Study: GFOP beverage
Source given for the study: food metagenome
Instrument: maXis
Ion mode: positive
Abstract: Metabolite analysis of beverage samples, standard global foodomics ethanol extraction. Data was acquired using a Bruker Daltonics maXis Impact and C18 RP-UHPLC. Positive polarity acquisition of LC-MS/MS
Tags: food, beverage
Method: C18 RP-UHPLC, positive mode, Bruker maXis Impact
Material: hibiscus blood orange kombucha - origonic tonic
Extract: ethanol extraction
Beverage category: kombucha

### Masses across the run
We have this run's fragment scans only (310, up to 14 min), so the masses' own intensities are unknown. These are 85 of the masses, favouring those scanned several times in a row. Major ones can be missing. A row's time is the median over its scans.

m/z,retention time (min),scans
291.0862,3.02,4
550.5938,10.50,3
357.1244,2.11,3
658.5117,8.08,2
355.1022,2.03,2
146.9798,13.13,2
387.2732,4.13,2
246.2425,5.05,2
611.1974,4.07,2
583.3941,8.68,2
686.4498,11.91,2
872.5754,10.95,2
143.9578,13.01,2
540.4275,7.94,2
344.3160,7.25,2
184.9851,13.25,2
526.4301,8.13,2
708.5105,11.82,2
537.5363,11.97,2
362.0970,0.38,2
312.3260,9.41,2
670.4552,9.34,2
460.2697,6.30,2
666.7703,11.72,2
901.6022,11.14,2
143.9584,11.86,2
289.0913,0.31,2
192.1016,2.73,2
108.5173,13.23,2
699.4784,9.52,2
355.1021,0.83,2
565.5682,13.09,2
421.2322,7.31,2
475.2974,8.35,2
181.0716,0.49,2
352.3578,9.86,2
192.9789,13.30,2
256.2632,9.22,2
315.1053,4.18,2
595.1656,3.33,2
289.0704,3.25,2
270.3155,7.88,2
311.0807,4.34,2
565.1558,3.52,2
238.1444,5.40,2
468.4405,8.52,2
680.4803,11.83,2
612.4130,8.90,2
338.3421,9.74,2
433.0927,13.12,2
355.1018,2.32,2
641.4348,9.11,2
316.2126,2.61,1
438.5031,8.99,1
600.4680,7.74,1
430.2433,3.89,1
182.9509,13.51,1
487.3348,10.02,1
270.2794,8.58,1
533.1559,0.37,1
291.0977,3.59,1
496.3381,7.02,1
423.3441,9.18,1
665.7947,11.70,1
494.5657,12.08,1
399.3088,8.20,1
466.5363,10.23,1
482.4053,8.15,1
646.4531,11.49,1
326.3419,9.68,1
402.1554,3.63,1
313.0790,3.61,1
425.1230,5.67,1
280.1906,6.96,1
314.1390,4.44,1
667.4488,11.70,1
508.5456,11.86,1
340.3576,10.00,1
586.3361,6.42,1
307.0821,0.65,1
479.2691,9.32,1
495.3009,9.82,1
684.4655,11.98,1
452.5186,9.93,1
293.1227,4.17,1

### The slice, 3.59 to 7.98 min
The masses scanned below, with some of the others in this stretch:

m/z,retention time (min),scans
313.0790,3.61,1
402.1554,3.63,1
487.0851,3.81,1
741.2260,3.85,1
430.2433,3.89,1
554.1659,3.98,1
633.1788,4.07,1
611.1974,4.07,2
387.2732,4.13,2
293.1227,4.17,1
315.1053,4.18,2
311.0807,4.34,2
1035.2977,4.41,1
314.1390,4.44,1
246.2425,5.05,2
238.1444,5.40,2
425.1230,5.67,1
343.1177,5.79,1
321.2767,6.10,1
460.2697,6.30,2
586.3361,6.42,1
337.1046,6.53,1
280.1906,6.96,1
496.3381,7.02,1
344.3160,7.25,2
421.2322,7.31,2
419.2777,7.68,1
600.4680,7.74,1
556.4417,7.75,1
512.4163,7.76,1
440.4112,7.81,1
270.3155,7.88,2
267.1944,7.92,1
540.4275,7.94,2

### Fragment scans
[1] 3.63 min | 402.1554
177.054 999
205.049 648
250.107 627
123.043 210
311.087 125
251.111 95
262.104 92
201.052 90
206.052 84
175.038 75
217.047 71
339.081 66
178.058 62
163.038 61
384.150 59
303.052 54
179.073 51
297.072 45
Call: Puerins I-IV, C21H23NO7, [M+H]+, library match (level 2). SMILES CCN1C(=O)CCC1c1c(O)cc(O)c2c1OC(c1ccc(O)c(O)c1)C(O)C2.
Peak formulas, by exact mass:
123.043 C7H7O2+
163.038 C9H7O3+
175.038 C10H7O3+
177.054 C10H9O3+
205.049 C11H9O4+
250.107 C13H16NO4+

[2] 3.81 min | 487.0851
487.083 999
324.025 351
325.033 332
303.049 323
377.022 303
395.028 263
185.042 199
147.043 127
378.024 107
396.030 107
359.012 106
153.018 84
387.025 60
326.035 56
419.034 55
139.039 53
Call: Hyperoside, O=c1c(OC2OC(CO)C(O)C(O)C2O)c(-c2ccc(O)c(O)c2)oc2cc(O)cc(O)c12 or a close isomer (C21H20O12, [M+Na]+).
Peak formulas, by exact mass:
139.039 C7H7O3+
147.043 C9H7O2+
153.018 C7H5O4+
185.042 C6H10NaO5+
324.025 C15H9NaO7+•
487.083 precursor
Candidates for C21H20O12 [M+Na]+, with the chance of each:
Hyperoside, O=c1c(OC2OC(CO)C(O)C(O)C2O)c(-c2ccc(O)c(O)c2)oc2cc(O)cc(O)c12, p=0.40
Spiraeoside, O=c1c(O)c(-c2ccc(OC3OC(CO)C(O)C(O)C3O)c(O)c2)oc2cc(O)cc(O)c12, p=0.04
other, p=0.56

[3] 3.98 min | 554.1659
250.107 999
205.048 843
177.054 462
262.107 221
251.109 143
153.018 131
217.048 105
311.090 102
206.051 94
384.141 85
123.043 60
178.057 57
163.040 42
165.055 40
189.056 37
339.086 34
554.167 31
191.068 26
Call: [M+H]+ of C28H27NO11. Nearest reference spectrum Purines I-IV gallate, Oc1cc(O)c2c(c1C1CCC(=O)N1CC)OC(c1ccc(O)c(O)c1)C(OC(=O)c1cc(O)c(O)c(O)c1)C2; the fit is partial, so an isomer is as likely.
Peak formulas, by exact mass:
123.043 C7H7O2+
153.018 C7H5O4+
177.054 C10H9O3+
205.048 C11H9O4+
250.107 C13H16NO4+
262.107 C14H16NO4+
554.167 precursor

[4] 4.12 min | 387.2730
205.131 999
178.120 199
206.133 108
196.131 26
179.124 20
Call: Composition C20H36N4NaO2+; not identified further.
Peak formulas, by exact mass:
178.120 C9H17NNaO+
205.131 C10H18N2NaO+

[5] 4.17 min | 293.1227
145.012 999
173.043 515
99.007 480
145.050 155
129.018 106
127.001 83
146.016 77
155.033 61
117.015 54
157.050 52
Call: Ion C12H21O8+, likely [M+H]+ of C12H20O8; structure open.
Peak formulas, by exact mass:
99.007 C4H3O3+
129.018 C5H5O4+
145.012 C5H5O5+
145.050 C6H9O4+
155.033 C7H7O4+
157.050 C7H9O4+
173.043 C7H9O5+
Candidates for C12H20O8 [M+H]+, with the chance of each:
triethyl (1S,2R)-1,2-dihydroxypropane-1,2,3-tricarboxylate, CCOC(=O)CC(O)(C(=O)OCC)C(O)C(=O)OCC (in silico), p=0.04
C=C(OOCC)C(O)(C(=O)OCC)C(O)C(=O)OCC, p=0.04
triethyl 2-hydroperoxypropane-1,2,3-tricarboxylate, CCOC(=O)CC(CC(=O)OCC)(OO)C(=O)OCC, p=0.03
other, p=0.89

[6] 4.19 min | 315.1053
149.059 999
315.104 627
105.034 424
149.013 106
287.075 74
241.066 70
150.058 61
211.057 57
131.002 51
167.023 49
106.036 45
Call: Comes out with scan 5, and the two masses fit one molecule, C12H20O8, as [M+H]+ there and [M+Na]+ here. So this ion is probably C12H20NaO8+.
Peak formulas, by exact mass:
105.034 C7H5O+
149.059 C9H9O2+
211.057 C8H12NaO5+
315.104 precursor

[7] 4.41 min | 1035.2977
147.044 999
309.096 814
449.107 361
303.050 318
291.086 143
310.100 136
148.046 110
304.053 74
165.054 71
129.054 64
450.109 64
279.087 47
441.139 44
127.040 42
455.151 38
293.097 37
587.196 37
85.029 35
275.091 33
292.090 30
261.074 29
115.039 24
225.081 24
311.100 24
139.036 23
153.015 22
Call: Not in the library, but it fragments like camellikaempferoside A (CC1OC(OCC2OC(Oc3c(-c4ccc(O)cc4)oc4cc(O)cc(O)c4c3=O)C(OC(=O)C=Cc3ccc(O)cc3)C(OC3OCC(O)C(O)C3O)C2O)C(O)C(O)C1O) offset by +162.0528 = +C6H10O5. 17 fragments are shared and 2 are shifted. That gives C47H54O26 ([M+H]+). The formula is firmer than the structure.
Peak formulas, by exact mass:
127.040 C6H7O3+
129.054 C6H9O3+
147.044 C9H7O2+
165.054 C9H9O3+
261.074 C14H13O5+
279.087 C14H15O6+
291.086 C15H15O6+
293.097 C22H13O+
309.096 C15H17O7+
441.139 C20H25O11+
449.107 C21H21O11+
455.151 C28H23O6+
587.196 C26H35O15+

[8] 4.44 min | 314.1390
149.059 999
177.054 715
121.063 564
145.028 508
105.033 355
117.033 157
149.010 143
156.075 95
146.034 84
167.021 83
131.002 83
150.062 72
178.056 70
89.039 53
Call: Composition C18H20NO4+; not identified further. Likely class: Phenols.
Peak formulas, by exact mass:
89.039 C7H5+
105.033 C7H5O+
117.033 C8H5O+
145.028 C9H5O2+
149.059 C9H9O2+
177.054 C10H9O3+

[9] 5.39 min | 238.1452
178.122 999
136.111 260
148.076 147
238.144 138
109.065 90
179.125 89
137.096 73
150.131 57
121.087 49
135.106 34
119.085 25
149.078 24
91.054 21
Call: Ion C13H20NO3+, likely [M+H]+ of C13H19NO3; structure open.
Peak formulas, by exact mass:
109.065 C7H9O+
136.111 C9H14N+
137.096 C9H13O+
148.076 C9H10NO+
178.122 C11H16NO+
238.144 precursor

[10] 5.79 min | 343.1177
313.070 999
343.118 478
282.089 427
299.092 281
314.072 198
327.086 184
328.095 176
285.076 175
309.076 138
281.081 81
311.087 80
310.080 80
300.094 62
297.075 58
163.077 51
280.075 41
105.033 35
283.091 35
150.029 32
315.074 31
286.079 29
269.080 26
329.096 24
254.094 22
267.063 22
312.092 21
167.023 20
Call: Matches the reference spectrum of Scutellarein tetramethyl ether. Formula C19H18O6, ion [M+H]+, structure COc1ccc(-c2cc(=O)c3c(OC)c(OC)c(OC)cc3o2)cc1.
Peak formulas, by exact mass:
267.063 C16H11O4+
269.080 C16H13O4+
281.081 C17H13O4+
282.089 C17H14O4+•
285.076 C16H13O5+
297.075 C17H13O5+
299.092 C17H15O5+
309.076 C18H13O5+
313.070 C17H13O6+
327.086 C18H15O6+
328.095 C18H16O6+•
343.118 precursor

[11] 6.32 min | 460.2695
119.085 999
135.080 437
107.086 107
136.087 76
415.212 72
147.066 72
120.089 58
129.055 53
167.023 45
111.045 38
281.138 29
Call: Low-mass fragments fit 129.055 C6H9O3+, 119.085 C9H11+, 107.086 C8H11+. No formula scored well. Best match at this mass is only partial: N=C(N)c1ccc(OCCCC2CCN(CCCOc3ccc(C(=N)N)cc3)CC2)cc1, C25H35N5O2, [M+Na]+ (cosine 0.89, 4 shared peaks).

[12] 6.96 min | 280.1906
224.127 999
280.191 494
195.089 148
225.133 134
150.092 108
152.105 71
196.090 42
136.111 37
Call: Ion C16H26NO3+, likely [M+H]+ of C16H25NO3; structure open.
Peak formulas, by exact mass:
150.092 C9H12NO+
195.089 C10H13NO3+•
224.127 C12H18NO3+
280.191 precursor

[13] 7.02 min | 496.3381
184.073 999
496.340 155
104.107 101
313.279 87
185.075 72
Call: Composition C24H51NO7P+; not identified further. Likely class: Glycerophospholipids.
Peak formulas, by exact mass:
104.107 C5H14NO+
184.073 C5H15NO4P+
496.340 precursor

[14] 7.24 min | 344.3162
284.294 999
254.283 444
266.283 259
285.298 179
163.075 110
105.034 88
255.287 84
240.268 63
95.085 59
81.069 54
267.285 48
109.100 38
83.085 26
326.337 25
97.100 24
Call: Tentatively the lipid Cer 20:0;O2 (C20H41NO3, [M+H]+).
Peak formulas, by exact mass:
81.069 C6H9+
95.085 C7H11+
240.268 C16H34N+
254.283 C17H36N+
266.283 C18H36N+
284.294 C18H38NO+

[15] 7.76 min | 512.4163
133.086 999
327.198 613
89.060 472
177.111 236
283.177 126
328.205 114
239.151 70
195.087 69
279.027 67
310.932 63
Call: Ion C26H58NO8+, likely [M+NH4]+ of C26H54O8; structure open.
Peak formulas, by exact mass:
89.060 C4H9O2+
133.086 C6H13O3+
177.111 C8H17O4+
195.087 C7H15O6+
Candidates for C26H54O8 [M+NH4]+, with the chance of each:
Dodecylheptaglycol, CCCCCCCCCCCCOCCOCCOCCOCCOCCOCCOCCO, p=0.38
CCCCCCCCCCC(C)OCCOCCOCCOCCOCCOCCOCCO (in silico), p=0.04
CCCCCCCC(CCCC)OCCOCCOCCOCCOCCOCCOCCO, p=0.04
other, p=0.54

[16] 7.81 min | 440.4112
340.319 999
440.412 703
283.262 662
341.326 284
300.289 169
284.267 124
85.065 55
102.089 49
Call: Ion C27H54NO3+, likely [M+H]+ of C27H53NO3; structure open.
Peak formulas, by exact mass:
85.065 C5H9O+
283.262 C18H35O2+
300.289 C18H38NO2+
340.319 C21H42NO2+
440.412 precursor
Candidates for C27H53NO3 [M+H]+, with the chance of each:
CCCCCCCCCCCCCCCC(=O)OCCN1C(C)(C)CC(O)CC1(C)C (in silico), p=0.20
other, p=0.80

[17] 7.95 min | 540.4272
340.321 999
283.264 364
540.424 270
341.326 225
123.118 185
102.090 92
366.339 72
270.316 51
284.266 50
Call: Ion C31H58NO6+, likely [M+H]+ of C31H57NO6; structure open. Likely class: Fatty Acyls.
Peak formulas, by exact mass:
102.090 C5H12NO+
123.118 C9H15+
270.316 C18H40N+
283.264 C18H35O2+
340.321 C21H42NO2+
540.424 precursor
Candidates for C31H57NO6 [M+H]+, with the chance of each:
CCCCCCCCCCCCCCCC(=O)OCCN1C(C)(C)CC(OC(=O)CCC(=O)O)CC1(C)C (in silico), p=0.23
other, p=0.77

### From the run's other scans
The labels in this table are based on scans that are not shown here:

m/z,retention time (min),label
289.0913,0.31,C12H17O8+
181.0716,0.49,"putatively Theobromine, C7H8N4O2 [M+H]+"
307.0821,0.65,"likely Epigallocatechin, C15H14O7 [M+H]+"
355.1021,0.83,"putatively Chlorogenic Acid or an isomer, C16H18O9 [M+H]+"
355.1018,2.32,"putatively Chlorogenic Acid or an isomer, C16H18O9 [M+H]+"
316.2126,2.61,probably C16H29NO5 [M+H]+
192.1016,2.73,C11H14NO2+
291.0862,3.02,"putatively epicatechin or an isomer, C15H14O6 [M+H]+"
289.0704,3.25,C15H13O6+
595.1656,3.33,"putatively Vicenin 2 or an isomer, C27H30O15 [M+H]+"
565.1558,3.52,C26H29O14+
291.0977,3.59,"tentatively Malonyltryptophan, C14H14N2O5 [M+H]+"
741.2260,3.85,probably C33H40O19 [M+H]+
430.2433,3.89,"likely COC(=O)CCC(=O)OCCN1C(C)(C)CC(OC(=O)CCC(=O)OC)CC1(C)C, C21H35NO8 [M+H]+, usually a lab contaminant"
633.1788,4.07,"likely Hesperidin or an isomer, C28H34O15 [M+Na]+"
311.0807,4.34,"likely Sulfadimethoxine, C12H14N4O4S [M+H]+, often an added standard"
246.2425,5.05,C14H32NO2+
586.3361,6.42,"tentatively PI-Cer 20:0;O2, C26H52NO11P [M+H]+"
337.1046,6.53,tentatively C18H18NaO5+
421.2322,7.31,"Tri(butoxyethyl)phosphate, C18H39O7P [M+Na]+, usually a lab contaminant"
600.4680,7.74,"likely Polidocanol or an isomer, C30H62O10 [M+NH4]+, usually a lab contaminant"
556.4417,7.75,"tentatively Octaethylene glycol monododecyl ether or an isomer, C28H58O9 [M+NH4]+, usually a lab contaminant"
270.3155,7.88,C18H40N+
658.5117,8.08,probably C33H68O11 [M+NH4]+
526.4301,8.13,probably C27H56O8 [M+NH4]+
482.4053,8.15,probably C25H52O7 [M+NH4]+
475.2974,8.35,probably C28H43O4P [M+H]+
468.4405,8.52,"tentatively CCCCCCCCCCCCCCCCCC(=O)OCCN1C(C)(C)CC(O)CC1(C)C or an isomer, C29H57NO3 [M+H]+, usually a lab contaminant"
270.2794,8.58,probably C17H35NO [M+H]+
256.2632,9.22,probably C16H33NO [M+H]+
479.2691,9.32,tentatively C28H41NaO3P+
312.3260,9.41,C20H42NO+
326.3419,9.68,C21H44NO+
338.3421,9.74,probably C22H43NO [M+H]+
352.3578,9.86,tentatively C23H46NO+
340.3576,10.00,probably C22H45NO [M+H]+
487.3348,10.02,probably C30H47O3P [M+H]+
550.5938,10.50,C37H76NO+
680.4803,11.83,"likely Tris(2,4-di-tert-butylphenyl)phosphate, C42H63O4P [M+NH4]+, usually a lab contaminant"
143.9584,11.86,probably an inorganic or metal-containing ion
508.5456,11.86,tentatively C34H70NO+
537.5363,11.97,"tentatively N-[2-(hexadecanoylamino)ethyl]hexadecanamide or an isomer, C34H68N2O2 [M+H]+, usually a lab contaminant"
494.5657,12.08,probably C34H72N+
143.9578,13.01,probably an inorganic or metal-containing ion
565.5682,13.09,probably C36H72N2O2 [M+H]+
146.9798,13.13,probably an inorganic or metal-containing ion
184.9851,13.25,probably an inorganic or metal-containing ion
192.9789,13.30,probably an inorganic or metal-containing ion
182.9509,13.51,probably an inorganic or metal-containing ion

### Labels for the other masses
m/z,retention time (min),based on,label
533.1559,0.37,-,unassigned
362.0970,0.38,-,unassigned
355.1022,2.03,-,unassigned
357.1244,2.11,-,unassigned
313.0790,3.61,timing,probably [M+Na]+ of the molecule that gives 291.0977 (tentatively Malonyltryptophan)
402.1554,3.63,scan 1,"putatively Puerins I-IV, C21H23NO7 [M+H]+"
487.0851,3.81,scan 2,"Hyperoside or an isomer, C21H20O12 [M+Na]+"
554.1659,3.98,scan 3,"tentatively Purines I-IV gallate or an isomer, C28H27NO11 [M+H]+"
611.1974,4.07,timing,probably [M+H]+ of the molecule that gives 633.1788 (likely Hesperidin or an isomer)
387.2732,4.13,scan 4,C20H36N4NaO2+
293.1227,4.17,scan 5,probably C12H20O8 [M+H]+
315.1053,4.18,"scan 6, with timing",probably [M+Na]+ of the molecule that gives 293.1227 (C12H20O8)
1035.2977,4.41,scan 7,probably C47H54O26 [M+H]+
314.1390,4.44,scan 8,C18H20NO4+
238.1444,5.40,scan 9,probably C13H19NO3 [M+H]+
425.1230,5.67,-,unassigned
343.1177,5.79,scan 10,"putatively Scutellarein tetramethyl ether, C19H18O6 [M+H]+"
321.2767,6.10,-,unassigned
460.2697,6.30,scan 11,unassigned
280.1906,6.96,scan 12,probably C16H25NO3 [M+H]+
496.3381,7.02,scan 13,C24H51NO7P+
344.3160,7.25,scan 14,"tentatively Cer 20:0;O2, C20H41NO3 [M+H]+"
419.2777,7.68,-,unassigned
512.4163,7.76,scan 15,probably C26H54O8 [M+NH4]+
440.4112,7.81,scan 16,probably C27H53NO3 [M+H]+
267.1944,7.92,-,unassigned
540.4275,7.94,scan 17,probably C31H57NO6 [M+H]+
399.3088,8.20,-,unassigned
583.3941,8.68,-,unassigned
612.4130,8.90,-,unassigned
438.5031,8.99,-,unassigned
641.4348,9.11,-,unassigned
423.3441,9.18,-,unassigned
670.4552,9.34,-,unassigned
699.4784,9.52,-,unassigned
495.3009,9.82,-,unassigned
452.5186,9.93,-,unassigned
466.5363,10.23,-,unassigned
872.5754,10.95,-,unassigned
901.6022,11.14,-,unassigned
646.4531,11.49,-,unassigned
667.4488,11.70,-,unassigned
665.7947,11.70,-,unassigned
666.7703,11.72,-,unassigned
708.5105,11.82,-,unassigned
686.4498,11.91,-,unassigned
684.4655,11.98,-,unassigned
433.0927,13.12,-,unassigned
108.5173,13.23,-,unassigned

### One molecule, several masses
- At 3.59 min, 2 masses probably come from one molecule, tentatively Malonyltryptophan (C14H14N2O5): 291.0977 [M+H]+ and 313.0790 [M+Na]+.
- At 4.07 min, 2 masses probably come from one molecule, likely Hesperidin or an isomer (C28H34O15): 633.1788 [M+Na]+ and 611.1974 [M+H]+.
- At 4.17 min, 2 masses probably come from one molecule, C12H20O8: 293.1227 [M+H]+ and 315.1053 [M+Na]+.